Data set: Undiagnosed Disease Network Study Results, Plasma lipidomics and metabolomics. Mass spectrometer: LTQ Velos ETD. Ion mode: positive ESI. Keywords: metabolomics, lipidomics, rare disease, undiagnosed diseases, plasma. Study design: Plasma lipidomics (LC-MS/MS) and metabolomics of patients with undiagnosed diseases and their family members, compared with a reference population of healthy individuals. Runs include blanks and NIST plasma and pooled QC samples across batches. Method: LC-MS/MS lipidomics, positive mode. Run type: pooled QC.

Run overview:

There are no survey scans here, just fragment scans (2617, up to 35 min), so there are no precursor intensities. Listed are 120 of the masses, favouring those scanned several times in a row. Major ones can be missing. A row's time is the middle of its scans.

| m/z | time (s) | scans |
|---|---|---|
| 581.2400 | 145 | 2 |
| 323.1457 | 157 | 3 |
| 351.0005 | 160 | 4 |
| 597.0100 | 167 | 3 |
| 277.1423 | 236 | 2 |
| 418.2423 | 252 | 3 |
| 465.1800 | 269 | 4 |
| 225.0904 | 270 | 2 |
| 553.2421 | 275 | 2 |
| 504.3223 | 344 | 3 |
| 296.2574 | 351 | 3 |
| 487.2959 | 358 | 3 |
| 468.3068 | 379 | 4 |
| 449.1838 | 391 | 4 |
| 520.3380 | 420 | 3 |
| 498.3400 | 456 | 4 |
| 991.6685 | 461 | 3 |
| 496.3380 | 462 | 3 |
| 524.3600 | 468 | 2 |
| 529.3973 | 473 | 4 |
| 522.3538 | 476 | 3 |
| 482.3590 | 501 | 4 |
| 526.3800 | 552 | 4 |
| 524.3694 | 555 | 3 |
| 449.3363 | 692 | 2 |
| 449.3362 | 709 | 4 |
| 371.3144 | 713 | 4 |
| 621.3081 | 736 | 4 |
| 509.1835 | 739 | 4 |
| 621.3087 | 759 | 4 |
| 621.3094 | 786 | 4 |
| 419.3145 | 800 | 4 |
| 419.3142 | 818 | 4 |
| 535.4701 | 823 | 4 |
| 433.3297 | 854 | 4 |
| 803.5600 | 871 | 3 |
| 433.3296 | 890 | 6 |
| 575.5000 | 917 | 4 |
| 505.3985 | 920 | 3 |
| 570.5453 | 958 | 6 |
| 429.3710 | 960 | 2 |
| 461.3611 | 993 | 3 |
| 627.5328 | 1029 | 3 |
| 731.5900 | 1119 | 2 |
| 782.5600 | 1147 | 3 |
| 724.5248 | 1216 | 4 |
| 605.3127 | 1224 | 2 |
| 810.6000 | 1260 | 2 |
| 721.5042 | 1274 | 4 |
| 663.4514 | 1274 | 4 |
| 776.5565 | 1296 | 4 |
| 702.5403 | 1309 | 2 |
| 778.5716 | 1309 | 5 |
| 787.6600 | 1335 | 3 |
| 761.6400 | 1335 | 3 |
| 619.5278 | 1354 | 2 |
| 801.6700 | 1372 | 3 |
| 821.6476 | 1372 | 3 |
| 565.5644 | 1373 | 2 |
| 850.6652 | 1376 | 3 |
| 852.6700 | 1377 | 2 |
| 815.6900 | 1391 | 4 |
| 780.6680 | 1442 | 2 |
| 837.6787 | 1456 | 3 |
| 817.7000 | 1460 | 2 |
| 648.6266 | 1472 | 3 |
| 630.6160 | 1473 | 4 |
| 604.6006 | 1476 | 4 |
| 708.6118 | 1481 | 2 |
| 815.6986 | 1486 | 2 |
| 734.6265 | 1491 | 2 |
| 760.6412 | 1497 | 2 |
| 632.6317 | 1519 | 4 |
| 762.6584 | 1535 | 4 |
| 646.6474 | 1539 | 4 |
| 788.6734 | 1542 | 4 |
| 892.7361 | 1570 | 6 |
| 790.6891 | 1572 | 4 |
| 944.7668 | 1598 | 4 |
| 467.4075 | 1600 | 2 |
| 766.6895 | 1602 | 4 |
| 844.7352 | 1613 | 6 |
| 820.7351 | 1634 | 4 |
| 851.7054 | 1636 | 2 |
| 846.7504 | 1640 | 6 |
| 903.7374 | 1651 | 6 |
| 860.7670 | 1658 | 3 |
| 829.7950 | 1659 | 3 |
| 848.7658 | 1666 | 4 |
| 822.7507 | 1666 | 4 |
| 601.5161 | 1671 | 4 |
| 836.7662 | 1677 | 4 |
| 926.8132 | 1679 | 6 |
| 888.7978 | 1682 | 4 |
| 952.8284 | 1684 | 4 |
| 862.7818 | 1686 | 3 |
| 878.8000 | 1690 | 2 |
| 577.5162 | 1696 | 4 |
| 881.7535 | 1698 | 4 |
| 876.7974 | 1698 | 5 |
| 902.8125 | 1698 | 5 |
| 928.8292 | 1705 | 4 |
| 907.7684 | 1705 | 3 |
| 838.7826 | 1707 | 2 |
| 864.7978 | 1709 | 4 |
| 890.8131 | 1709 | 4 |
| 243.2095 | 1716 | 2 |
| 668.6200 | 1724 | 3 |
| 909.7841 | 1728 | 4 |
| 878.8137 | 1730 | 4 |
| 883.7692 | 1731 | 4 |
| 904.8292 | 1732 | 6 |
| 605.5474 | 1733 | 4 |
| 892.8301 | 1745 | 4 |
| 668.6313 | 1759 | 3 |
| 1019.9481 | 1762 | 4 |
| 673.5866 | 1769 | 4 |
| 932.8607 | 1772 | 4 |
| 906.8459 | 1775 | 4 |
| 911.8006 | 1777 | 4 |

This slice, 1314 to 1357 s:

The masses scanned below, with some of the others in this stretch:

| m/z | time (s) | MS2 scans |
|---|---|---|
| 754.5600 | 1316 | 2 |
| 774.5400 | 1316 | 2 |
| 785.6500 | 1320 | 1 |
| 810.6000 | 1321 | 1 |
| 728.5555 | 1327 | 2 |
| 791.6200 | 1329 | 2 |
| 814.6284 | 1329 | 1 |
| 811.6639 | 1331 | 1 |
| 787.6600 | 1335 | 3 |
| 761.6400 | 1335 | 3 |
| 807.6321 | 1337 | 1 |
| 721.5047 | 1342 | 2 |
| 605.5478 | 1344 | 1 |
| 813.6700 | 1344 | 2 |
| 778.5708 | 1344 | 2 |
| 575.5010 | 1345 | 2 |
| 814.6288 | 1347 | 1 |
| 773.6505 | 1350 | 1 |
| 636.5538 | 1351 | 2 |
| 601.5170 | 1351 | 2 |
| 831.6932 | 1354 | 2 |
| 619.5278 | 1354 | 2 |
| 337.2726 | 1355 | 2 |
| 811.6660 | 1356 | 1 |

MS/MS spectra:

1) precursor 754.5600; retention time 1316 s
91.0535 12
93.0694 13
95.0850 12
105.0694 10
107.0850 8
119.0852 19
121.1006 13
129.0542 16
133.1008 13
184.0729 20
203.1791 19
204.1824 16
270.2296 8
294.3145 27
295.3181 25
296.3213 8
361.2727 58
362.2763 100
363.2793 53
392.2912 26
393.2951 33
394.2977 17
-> Fragments with one fitting formula: 133.1008 C10H13+, 129.0542 C6H9O3+, 121.1006 C9H13+, 119.0852 C9H11+, 107.0850 C8H11+, 105.0694 C8H9+, 95.0850 C7H11+, 93.0694 C7H9+, 91.0535 C7H7+.

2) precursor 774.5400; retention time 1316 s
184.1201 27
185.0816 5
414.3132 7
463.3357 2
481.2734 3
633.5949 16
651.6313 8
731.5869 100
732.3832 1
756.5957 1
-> Ion formula probably C45H77NO7P+. This scan alone may not settle the call. Some main peaks are unassigned, so the spectrum may be mixed.

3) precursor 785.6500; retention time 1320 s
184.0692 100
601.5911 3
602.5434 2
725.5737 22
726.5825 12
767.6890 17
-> Ion formula probably C45H90N2O6P+.

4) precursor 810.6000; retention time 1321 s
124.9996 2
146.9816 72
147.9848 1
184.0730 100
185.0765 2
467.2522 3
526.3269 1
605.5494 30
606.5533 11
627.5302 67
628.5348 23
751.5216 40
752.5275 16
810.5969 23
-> Ion formula probably C46H85NO8P+. This scan alone may not settle the call.

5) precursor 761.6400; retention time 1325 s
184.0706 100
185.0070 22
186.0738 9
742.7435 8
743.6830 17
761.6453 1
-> Ion formula probably C43H88N2O6P+. The selected precursor is its M+2 isotope peak.

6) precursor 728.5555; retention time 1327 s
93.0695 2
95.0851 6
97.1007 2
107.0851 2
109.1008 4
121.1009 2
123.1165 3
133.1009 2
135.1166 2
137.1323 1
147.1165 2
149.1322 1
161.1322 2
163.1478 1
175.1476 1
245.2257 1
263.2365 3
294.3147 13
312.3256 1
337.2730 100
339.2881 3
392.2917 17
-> The ion is C41H79NO7P+.
Fragment ions:
  95.0851 C7H11+
  294.3147 C20H40N+
  337.2730 C21H37O3+
  392.2917 C20H43NO4P+

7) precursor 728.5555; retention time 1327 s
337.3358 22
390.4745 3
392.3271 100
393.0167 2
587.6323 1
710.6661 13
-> The ion is C41H79NO7P+. This scan alone may not settle the call.
Fragment ions:
  392.3271 C21H47NO3P+

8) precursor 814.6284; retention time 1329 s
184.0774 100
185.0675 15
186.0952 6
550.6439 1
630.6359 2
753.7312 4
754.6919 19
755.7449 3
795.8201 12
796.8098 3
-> The ion is C46H89NO8P+.

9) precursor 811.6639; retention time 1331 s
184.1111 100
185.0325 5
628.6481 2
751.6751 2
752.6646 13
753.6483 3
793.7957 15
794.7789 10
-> Likely the lipid SM 42:3;O2 (C47H91N2O6P, [M+H]+). This scan alone may not settle the call.
Fragment ions:
  184.1111 C13H14N+
  185.0325 C3H10N2O5P+
  752.6646 C46H91NO4P+ (loss of CHNO2)

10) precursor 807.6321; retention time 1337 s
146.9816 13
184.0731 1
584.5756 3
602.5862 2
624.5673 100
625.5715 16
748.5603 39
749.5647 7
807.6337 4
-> Tentatively the lipid SM 40:2;O2 (C45H89N2O6P, [M+Na]+).
Fragment ions:
  146.9816 C2H5NaO4P+
  748.5603 C42H80NNaO6P+ (loss of C3H9N)
  807.6337 C45H89N2NaO6P+ (precursor)

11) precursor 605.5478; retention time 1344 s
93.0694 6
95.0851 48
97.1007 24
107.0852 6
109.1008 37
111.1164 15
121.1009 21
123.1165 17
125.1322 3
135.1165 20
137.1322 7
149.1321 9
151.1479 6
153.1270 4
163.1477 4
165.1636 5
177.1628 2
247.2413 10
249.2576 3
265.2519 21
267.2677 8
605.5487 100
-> Likely formula C39H74O5 ([M+H-H2O]+, ion C39H73O4+). Likely class: Glycerolipids.
Fragment ions:
  93.0694 C7H9+
  95.0851 C7H11+
  97.1007 C7H13+
  107.0852 C8H11+
  109.1008 C8H13+
  111.1164 C8H15+
  121.1009 C9H13+
  123.1165 C9H15+
  125.1322 C9H17+
  135.1165 C10H15+
  137.1322 C10H17+
  149.1321 C11H17+
  151.1479 C11H19+
  153.1270 C10H17O+
  163.1477 C12H19+
  165.1636 C12H21+
  247.2413 C18H31+
  249.2576 C18H33+
  265.2519 C18H33O+
  267.2677 C18H35O+
  605.5487 C39H73O4+ (precursor)

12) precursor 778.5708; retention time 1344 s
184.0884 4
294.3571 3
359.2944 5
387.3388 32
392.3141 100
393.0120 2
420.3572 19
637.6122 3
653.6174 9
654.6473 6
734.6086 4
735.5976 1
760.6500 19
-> The ion is C45H81NO7P+. This scan alone may not settle the call.
Fragment ions:
  359.2944 C24H39O2+
  392.3141 C24H42NO3+
  420.3572 C27H48O3+•

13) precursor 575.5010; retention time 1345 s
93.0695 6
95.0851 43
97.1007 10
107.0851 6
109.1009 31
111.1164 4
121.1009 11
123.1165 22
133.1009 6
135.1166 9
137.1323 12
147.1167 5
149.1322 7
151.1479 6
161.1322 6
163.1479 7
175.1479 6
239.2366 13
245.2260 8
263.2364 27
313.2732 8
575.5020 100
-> The ion is C37H67O4+.
Fragment ions:
  93.0695 C7H9+
  95.0851 C7H11+
  97.1007 C7H13+
  107.0851 C8H11+
  109.1009 C8H13+
  111.1164 C8H15+
  121.1009 C9H13+
  123.1165 C9H15+
  133.1009 C10H13+
  135.1166 C10H15+
  137.1323 C10H17+
  147.1167 C11H15+
  149.1322 C11H17+
  151.1479 C11H19+
  161.1322 C12H17+
  163.1479 C12H19+
  175.1479 C13H19+
  239.2366 C16H31O+
  245.2260 C18H29+
  263.2364 C18H31O+
  313.2732 C19H37O3+
  575.5020 C37H67O4+ (precursor)

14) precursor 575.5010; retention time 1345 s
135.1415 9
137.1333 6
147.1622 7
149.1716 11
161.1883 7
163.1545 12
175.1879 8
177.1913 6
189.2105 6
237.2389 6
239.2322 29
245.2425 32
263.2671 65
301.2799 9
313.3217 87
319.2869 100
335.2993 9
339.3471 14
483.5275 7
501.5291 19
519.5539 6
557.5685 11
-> The ion is C37H67O4+. This scan alone may not settle the call.

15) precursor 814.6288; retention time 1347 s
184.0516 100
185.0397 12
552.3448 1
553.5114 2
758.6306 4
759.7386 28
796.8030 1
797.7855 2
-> Likely the lipid PC 38:2 (C46H88NO8P, [M+H]+).

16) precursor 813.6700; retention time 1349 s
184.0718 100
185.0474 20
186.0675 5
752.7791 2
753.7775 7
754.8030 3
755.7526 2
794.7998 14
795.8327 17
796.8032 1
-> Ion formula probably C47H92N2O6P+. The selected precursor is its M+2 isotope peak.

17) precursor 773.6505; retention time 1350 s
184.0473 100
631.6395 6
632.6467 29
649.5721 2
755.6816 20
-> Ion formula probably C44H90N2O6P+. This scan alone may not settle the call.

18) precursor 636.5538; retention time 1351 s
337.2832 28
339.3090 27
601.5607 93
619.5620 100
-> Reads as inorganic or metal-containing ion.

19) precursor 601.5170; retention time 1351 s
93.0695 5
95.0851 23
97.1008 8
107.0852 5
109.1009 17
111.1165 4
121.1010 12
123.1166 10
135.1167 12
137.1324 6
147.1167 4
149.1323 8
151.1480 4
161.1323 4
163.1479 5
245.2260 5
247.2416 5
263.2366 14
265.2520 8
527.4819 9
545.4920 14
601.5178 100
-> Ion formula probably C39H69O4+.
Fragment ions:
  93.0695 C7H9+
  95.0851 C7H11+
  97.1008 C7H13+
  107.0852 C8H11+
  109.1009 C8H13+
  111.1165 C8H15+
  121.1010 C9H13+
  123.1166 C9H15+
  135.1167 C10H15+
  137.1324 C10H17+
  147.1167 C11H15+
  149.1323 C11H17+
  151.1480 C11H19+
  161.1323 C12H17+
  163.1479 C12H19+
  245.2260 C18H29+
  247.2416 C18H31+
  263.2366 C18H31O+
  265.2520 C18H33O+
  527.4819 C36H63O2+ (loss of C3H6O2)
  545.4920 C36H65O3+ (loss of C3H4O)
  601.5178 C39H69O4+ (precursor)

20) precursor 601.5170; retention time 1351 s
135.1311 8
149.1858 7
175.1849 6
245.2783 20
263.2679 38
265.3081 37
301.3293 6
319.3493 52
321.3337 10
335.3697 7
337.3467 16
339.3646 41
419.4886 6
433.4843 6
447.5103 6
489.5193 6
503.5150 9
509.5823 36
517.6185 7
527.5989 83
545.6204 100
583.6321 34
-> Ion formula probably C39H69O4+. This scan alone may not settle the call. Some main peaks are unassigned, so the spectrum may be mixed.

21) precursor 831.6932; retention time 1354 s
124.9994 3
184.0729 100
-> Ion formula probably C47H96N2O7P+.
Fragment ions:
  184.0729 C5H15NO4P+

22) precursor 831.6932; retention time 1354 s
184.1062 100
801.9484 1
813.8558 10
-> Ion formula probably C47H96N2O7P+. This scan alone may not settle the call. Some main peaks are unassigned, so the spectrum may be mixed.

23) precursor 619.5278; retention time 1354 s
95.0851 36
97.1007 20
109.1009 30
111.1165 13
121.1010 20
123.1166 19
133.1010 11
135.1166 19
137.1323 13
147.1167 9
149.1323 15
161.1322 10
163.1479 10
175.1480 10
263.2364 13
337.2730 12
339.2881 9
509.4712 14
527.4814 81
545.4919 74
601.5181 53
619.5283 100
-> Likely formula C39H70O5 ([M+H]+, ion C39H71O5+).
Fragment ions:
  95.0851 C7H11+
  97.1007 C7H13+
  109.1009 C8H13+
  111.1165 C8H15+
  121.1010 C9H13+
  123.1166 C9H15+
  133.1010 C10H13+
  135.1166 C10H15+
  137.1323 C10H17+
  147.1167 C11H15+
  149.1323 C11H17+
  161.1322 C12H17+
  163.1479 C12H19+
  175.1480 C13H19+
  263.2364 C18H31O+
  337.2730 C21H37O3+
  339.2881 C21H39O3+
  509.4712 C36H61O+
  527.4814 C36H63O2+ (loss of C3H8O3)
  545.4919 C36H65O3+ (loss of C3H6O2)
  601.5181 C39H69O4+ (loss of H2O)
  619.5283 C39H71O5+ (precursor)

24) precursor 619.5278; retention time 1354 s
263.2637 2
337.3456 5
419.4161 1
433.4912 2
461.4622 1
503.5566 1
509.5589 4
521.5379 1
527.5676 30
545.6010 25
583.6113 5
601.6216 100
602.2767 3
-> Reads as inorganic or metal-containing ion.

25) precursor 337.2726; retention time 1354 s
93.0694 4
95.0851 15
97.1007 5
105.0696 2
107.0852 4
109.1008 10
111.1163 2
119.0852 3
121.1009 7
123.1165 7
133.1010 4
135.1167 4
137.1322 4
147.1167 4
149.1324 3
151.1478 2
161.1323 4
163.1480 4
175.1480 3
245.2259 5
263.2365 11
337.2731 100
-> Tentatively the lipid MG 18:2 (C21H38O4, [M+H-H2O]+).
Fragment ions:
  93.0694 C7H9+
  95.0851 C7H11+
  97.1007 C7H13+
  105.0696 C8H9+
  107.0852 C8H11+
  109.1008 C8H13+
  111.1163 C8H15+
  119.0852 C9H11+
  121.1009 C9H13+
  123.1165 C9H15+
  133.1010 C10H13+
  135.1167 C10H15+
  137.1322 C10H17+
  147.1167 C11H15+
  149.1324 C11H17+
  151.1478 C11H19+
  161.1323 C12H17+
  163.1480 C12H19+
  175.1480 C13H19+
  245.2259 C18H29+ (loss of C3H8O3)
  263.2365 C18H31O+ (loss of C3H6O2)
  337.2731 C21H37O3+ (precursor)

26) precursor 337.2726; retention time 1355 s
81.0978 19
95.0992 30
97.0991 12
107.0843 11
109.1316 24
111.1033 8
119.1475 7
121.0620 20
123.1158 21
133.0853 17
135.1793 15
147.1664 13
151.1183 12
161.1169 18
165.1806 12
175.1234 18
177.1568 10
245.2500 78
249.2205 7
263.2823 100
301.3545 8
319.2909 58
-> Ion formula probably C21H37O3+. Some main peaks are unassigned, so the spectrum may be mixed.

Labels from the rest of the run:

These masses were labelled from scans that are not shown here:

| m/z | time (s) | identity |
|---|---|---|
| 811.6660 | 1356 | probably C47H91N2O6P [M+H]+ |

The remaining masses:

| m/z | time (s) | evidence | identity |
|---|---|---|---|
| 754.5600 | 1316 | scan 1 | unknown |
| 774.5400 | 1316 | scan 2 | tentatively C45H77NO7P+ (the spectrum may be mixed) |
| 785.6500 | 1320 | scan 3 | tentatively C45H90N2O6P+ |
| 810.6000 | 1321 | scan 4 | tentatively C46H85NO8P+ |
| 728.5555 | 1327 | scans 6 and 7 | C41H79NO7P+ |
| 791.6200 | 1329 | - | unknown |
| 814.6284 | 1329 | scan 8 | probably C46H89NO8P+ |
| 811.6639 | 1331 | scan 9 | likely SM 42:3;O2, C47H91N2O6P [M+H]+ |
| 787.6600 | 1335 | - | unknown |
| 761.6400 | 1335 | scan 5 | perhaps an isotope peak of C43H88N2O6P+ |
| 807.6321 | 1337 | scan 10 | tentatively SM 40:2;O2, C45H89N2O6P [M+Na]+ |
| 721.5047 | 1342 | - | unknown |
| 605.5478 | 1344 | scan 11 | probably C39H74O5 [M+H-H2O]+ |
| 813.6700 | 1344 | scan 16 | perhaps an isotope peak of C47H92N2O6P+ |
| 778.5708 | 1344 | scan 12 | probably C45H81NO7P+ |
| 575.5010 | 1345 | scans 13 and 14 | C37H67O4+ |
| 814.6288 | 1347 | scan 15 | likely PC 38:2, C46H88NO8P [M+H]+ |
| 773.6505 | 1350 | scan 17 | tentatively C44H90N2O6P+ |
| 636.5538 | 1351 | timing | probably [M+NH4]+ of the molecule that gives 619.5278 (C39H70O5) |
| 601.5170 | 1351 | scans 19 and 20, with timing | probably [M+H-H2O]+ of the molecule that gives 619.5278 (C39H70O5) |
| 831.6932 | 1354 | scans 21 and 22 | tentatively C47H96N2O7P+ |
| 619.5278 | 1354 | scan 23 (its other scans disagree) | probably C39H70O5 [M+H]+ |
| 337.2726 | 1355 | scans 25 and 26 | tentatively MG 18:2, C21H38O4 [M+H-H2O]+ |

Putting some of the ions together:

- At 1354 s, 3 masses probably come from one molecule, C39H70O5: 619.5278 [M+H]+, 636.5538 [M+NH4]+ and 601.5170 [M+H-H2O]+.